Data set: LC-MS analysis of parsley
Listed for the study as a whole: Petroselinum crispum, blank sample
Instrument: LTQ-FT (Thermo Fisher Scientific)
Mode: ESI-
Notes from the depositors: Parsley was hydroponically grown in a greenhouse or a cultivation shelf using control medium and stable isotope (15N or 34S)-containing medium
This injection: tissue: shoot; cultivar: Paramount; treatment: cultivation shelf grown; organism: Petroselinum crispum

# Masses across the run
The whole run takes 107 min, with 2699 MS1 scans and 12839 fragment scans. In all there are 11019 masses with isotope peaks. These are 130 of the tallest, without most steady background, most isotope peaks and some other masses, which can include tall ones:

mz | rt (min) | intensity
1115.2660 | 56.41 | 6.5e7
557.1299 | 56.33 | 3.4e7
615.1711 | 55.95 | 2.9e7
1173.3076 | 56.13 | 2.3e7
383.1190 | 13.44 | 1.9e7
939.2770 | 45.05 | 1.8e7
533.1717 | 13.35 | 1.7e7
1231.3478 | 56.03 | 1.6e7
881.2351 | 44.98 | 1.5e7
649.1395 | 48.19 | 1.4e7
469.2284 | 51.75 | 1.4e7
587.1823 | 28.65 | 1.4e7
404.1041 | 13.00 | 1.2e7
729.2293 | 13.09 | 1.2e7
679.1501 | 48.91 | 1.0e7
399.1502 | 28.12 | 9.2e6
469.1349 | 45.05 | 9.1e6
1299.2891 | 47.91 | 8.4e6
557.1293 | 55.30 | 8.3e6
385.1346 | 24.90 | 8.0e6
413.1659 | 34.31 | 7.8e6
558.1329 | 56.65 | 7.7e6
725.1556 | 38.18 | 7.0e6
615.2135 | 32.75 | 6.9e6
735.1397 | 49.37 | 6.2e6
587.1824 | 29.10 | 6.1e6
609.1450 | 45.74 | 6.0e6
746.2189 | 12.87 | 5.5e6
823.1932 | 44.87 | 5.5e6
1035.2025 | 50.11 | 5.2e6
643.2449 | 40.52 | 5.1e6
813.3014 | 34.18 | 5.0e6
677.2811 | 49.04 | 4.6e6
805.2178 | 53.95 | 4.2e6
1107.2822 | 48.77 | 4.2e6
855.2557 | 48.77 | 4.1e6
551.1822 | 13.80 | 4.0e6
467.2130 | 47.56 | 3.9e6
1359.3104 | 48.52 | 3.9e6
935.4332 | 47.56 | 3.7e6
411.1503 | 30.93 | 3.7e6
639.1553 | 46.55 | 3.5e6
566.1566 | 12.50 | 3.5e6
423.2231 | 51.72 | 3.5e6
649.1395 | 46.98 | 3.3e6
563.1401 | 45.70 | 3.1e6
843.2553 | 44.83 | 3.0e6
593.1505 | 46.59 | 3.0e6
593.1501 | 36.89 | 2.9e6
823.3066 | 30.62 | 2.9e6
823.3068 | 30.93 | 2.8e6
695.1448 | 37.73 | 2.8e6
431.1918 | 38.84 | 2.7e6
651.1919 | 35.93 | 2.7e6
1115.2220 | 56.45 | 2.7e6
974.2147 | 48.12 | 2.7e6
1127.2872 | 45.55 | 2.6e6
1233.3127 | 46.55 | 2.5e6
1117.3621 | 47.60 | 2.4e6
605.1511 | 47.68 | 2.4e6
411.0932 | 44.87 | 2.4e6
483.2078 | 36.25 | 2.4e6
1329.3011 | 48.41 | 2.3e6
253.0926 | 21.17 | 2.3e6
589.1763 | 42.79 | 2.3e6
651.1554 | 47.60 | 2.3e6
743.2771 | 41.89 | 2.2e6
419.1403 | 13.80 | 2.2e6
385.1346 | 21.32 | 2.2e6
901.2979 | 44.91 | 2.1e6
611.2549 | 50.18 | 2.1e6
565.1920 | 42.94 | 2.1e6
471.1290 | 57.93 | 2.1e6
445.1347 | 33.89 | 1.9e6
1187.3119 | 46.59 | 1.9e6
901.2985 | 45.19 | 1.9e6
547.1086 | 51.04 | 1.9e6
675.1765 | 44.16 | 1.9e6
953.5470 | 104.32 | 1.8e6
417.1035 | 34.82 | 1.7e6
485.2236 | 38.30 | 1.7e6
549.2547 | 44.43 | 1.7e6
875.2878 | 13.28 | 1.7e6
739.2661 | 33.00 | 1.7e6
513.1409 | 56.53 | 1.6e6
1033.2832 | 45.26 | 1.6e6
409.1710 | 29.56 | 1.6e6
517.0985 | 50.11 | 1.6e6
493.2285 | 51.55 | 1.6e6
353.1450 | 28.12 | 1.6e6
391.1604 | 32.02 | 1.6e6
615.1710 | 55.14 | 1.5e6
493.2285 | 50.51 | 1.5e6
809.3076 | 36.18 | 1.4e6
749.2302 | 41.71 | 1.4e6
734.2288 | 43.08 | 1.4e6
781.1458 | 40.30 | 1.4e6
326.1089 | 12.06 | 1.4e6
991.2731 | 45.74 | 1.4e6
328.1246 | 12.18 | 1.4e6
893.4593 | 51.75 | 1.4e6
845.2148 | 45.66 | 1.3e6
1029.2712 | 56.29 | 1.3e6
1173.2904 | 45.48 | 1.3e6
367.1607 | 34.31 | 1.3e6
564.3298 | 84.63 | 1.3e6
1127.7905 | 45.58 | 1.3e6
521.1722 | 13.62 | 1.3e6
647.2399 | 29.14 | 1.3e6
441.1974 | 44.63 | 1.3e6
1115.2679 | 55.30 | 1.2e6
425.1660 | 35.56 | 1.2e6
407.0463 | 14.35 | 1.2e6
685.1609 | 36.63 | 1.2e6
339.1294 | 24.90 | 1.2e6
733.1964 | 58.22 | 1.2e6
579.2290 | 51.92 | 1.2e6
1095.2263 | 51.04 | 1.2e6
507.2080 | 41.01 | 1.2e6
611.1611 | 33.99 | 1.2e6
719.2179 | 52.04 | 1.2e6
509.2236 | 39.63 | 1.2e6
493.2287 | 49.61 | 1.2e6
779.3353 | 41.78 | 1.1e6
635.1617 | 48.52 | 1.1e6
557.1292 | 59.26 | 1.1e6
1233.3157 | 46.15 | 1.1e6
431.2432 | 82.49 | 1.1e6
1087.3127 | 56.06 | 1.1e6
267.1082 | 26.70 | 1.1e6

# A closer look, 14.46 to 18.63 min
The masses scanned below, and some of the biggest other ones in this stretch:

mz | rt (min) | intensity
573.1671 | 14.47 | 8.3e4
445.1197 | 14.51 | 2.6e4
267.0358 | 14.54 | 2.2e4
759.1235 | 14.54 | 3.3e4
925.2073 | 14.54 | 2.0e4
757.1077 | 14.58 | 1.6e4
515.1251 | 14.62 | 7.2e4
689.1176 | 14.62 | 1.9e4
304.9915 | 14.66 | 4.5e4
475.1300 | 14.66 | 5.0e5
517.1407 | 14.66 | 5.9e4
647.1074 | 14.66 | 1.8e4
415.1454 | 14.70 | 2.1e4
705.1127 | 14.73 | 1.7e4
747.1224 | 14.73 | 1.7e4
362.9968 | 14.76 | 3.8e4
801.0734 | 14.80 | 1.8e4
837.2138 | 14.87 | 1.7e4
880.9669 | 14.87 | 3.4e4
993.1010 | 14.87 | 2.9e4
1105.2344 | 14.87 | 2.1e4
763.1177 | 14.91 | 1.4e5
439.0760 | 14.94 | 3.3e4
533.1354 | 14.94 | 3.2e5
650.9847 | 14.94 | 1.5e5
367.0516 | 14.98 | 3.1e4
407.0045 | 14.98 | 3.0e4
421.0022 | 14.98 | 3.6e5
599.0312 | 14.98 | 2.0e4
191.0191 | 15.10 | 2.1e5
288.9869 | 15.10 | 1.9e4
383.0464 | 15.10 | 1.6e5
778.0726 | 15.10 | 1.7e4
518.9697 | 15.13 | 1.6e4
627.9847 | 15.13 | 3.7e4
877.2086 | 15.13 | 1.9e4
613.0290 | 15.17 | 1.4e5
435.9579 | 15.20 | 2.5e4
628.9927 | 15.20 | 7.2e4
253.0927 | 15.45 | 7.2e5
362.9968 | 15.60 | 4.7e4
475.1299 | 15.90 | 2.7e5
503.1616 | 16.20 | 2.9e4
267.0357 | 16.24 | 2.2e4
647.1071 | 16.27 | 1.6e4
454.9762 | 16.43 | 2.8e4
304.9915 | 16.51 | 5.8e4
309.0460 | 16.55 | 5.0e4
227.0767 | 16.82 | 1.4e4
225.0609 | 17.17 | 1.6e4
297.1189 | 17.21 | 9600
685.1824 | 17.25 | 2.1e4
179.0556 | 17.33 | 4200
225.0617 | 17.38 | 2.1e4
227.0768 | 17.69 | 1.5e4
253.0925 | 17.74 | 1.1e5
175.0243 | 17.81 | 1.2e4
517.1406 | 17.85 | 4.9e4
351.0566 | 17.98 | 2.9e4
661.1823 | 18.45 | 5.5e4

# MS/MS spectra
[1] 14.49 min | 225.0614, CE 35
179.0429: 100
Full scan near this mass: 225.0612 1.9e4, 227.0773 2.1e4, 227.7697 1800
Tentative composition C7H13O8-. A better scan would help confirm this. Much of the strong signal is not assigned to this ion.

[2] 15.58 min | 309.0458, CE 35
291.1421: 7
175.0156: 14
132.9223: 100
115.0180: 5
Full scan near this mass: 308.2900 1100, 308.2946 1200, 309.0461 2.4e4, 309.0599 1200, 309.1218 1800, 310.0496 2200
Likely inorganic or metal-containing ion. A better scan would help confirm this. Confidence 0.78.

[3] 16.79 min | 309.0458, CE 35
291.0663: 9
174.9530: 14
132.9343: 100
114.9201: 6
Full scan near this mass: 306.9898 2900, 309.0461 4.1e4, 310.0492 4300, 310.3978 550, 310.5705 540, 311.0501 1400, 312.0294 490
Likely inorganic or metal-containing ion. Confidence 0.65.

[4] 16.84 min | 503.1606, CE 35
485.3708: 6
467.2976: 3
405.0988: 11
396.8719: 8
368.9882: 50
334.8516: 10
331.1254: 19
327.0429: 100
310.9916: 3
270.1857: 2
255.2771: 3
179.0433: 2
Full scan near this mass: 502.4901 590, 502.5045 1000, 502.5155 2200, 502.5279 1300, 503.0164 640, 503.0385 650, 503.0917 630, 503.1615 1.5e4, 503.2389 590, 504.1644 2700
Tentative composition C18H31O16-. Confidence 0.52.

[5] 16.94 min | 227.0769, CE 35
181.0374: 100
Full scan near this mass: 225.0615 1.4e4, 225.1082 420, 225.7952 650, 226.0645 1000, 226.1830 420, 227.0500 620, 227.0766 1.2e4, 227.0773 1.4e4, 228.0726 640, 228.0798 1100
Tentative composition C7H15O8-. A better scan would help confirm this. Much of the strong signal is not assigned to this ion.

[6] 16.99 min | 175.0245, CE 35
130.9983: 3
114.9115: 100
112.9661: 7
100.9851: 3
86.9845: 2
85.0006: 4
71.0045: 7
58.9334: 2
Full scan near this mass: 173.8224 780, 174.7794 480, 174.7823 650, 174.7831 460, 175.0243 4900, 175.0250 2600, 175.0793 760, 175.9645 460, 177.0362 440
Tentative composition C6H7O6-. Much of the strong signal is not assigned to this ion. The spectrum may be mixed.

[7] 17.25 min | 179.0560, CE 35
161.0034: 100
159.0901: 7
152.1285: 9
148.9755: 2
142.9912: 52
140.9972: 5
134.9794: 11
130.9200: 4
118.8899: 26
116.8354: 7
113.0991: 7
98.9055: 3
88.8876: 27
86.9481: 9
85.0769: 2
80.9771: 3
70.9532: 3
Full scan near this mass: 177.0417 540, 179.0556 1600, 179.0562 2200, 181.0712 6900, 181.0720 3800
Tentative composition C6H11O6-. Much of the strong signal is not assigned to this ion.

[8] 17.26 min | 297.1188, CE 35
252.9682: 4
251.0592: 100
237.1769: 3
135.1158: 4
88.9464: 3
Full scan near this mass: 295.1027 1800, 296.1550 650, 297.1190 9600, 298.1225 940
Tentative composition C11H21O9-. A better scan would help confirm this. Much of the strong signal is not assigned to this ion.

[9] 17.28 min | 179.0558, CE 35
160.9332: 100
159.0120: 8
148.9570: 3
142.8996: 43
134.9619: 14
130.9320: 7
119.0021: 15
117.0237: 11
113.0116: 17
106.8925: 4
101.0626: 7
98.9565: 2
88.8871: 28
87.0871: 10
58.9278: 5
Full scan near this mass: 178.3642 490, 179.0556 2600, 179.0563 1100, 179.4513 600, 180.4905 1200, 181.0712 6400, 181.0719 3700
Tentative composition C6H11O6-. Much of the strong signal is not assigned to this ion.

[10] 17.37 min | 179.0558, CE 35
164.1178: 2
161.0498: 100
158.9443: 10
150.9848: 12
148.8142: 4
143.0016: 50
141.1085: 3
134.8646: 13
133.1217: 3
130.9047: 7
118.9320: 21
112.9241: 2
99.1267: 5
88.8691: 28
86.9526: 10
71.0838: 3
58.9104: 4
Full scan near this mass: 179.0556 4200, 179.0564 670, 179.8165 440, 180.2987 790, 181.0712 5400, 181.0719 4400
Likely formula C6H12O6 ([M-H]-, ion C6H11O6-). Much of the strong signal is not assigned to this ion.

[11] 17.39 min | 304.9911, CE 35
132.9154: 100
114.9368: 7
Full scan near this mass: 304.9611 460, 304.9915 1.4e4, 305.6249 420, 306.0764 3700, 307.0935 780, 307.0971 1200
Likely inorganic or metal-containing ion. Confidence 0.65.

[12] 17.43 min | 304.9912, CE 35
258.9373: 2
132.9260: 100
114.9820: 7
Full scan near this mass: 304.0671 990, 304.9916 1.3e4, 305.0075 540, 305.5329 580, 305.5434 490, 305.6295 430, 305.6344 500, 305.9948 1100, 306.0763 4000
Likely inorganic or metal-containing ion. Confidence 0.80.

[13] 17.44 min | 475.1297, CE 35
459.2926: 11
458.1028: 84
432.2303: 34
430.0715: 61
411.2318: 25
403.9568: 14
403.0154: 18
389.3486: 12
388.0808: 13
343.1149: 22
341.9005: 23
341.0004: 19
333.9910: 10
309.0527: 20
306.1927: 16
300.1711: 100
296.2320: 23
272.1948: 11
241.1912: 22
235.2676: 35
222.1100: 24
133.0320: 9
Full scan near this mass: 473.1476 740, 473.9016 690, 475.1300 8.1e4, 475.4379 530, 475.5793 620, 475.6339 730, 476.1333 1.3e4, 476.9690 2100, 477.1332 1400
Mass differences fit NH3 to 458.1028, C2H7N to 430.0715.

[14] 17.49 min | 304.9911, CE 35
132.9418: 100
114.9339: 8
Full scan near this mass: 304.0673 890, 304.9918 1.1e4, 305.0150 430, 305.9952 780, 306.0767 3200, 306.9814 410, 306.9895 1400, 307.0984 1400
Likely inorganic or metal-containing ion. Confidence 0.65.

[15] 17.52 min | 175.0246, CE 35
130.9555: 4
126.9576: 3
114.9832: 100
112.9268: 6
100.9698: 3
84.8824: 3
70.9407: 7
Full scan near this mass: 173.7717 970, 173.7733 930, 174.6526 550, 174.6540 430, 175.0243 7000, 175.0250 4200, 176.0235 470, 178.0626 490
The ion is C6H7O6-. A better scan would help confirm this. Much of the strong signal is not assigned to this ion.

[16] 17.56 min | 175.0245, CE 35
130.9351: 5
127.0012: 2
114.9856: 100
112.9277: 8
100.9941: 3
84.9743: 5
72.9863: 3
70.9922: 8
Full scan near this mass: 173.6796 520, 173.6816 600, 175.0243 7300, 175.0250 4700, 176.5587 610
Likely inorganic or metal-containing ion. Confidence 0.80.

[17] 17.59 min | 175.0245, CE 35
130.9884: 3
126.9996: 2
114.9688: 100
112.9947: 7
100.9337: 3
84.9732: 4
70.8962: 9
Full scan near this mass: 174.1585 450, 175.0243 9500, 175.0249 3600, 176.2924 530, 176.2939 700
Likely inorganic or metal-containing ion. A better scan would help confirm this. Confidence 0.78.

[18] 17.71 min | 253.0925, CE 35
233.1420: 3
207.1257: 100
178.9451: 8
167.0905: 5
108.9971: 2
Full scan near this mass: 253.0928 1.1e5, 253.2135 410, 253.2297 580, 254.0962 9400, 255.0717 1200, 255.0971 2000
Tentative composition C9H17O8-. A better scan would help confirm this. Much of the strong signal is not assigned to this ion.

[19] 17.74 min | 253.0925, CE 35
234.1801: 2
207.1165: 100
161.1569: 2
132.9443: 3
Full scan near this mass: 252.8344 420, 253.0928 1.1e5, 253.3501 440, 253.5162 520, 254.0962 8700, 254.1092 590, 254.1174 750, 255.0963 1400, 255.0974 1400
Tentative composition C9H17O8-. Much of the strong signal is not assigned to this ion.

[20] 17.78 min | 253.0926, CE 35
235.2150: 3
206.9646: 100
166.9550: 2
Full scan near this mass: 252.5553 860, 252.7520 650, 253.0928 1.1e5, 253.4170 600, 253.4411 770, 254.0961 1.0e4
Tentative composition C9H17O8-. A better scan would help confirm this. Much of the strong signal is not assigned to this ion.

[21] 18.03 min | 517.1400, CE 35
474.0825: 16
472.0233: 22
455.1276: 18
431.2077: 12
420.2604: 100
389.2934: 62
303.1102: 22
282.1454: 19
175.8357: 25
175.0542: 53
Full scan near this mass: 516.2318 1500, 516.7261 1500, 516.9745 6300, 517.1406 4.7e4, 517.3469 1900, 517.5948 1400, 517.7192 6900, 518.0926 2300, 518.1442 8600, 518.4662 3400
Tentative composition C18H29O17-. A better scan would help confirm this. Much of the strong signal is not assigned to this ion.

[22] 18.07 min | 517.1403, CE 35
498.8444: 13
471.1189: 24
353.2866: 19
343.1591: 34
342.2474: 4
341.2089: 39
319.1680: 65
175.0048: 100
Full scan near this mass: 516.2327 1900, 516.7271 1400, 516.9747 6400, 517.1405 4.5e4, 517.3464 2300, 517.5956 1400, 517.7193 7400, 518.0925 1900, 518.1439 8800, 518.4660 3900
Tentative composition C18H29O17-. A better scan would help confirm this. Much of the strong signal is not assigned to this ion.

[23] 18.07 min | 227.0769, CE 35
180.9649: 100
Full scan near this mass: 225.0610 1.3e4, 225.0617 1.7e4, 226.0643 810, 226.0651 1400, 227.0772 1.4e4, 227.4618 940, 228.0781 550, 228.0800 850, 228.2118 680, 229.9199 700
Tentative composition C7H15O8-. Another ion of the same compound would help confirm this. Much of the strong signal is not assigned to this ion.

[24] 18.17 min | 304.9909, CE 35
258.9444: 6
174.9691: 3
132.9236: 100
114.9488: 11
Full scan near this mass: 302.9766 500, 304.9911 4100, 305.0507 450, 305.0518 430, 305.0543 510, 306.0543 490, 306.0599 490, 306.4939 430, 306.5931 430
Likely inorganic or metal-containing ion. Confidence 0.65.

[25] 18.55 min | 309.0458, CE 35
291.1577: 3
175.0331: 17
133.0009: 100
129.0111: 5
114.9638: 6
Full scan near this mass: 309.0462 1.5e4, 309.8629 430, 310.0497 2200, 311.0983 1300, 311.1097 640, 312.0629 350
Likely inorganic or metal-containing ion. A better scan would help confirm this. Confidence 0.78.

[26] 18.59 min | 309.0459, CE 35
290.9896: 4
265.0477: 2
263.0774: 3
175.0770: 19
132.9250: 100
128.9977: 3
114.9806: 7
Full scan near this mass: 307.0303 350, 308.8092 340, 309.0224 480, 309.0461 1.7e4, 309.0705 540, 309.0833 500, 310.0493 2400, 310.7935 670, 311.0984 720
Likely inorganic or metal-containing ion. A better scan would help confirm this. Confidence 0.78.

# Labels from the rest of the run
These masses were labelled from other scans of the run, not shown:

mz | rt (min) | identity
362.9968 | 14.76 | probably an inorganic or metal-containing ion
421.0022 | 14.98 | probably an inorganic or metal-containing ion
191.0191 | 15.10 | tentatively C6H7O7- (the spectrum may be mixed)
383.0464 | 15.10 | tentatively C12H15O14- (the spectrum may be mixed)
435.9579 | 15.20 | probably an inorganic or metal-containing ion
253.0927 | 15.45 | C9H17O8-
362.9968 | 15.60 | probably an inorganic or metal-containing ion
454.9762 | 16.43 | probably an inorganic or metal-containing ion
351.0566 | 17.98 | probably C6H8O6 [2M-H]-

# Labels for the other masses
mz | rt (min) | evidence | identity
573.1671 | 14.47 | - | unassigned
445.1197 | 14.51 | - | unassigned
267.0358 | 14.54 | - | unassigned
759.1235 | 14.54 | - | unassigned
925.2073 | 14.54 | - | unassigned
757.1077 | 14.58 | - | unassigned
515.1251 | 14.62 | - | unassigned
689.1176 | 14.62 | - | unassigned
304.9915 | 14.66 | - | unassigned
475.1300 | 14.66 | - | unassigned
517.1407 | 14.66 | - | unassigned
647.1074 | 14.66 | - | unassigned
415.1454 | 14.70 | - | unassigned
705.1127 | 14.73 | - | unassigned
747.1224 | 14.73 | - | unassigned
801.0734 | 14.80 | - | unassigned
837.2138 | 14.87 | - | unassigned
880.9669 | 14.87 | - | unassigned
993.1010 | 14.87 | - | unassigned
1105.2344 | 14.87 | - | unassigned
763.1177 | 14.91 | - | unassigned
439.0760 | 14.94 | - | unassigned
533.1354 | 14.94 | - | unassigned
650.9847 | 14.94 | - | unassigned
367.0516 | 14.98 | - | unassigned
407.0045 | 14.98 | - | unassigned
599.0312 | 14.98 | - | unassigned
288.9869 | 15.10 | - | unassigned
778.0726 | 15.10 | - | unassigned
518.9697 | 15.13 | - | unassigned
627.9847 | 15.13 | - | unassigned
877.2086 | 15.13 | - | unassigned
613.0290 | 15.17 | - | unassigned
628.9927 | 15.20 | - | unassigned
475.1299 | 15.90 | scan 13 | unassigned
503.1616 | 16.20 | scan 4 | tentatively C18H31O16-
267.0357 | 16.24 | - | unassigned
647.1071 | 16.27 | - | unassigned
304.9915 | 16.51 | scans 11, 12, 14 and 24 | probably an inorganic or metal-containing ion
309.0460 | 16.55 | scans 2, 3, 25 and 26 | probably an inorganic or metal-containing ion
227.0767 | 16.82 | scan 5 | tentatively C7H15O8- (the spectrum may be mixed)
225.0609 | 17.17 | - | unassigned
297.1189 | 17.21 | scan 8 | tentatively C11H21O9- (the spectrum may be mixed)
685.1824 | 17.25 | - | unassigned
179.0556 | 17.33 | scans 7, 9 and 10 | probably C6H12O6 [M-H]- (the spectrum may be mixed)
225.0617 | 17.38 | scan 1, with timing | probably [M+HCOO]- of the molecule that gives 179.0556 (C6H12O6)
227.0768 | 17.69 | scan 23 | tentatively C7H15O8- (the spectrum may be mixed)
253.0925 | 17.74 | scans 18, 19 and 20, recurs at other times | tentatively C9H17O8- (the spectrum may be mixed) (perhaps background, or a peak's tail)
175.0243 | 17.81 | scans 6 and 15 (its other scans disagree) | tentatively C6H7O6- (the spectrum may be mixed)
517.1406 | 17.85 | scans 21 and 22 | tentatively C18H29O17- (the spectrum may be mixed)
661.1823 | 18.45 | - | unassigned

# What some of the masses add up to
- At 17.33 min, 2 masses probably come from one molecule, C6H12O6: 179.0556 [M-H]- and 225.0617 [M+HCOO]-.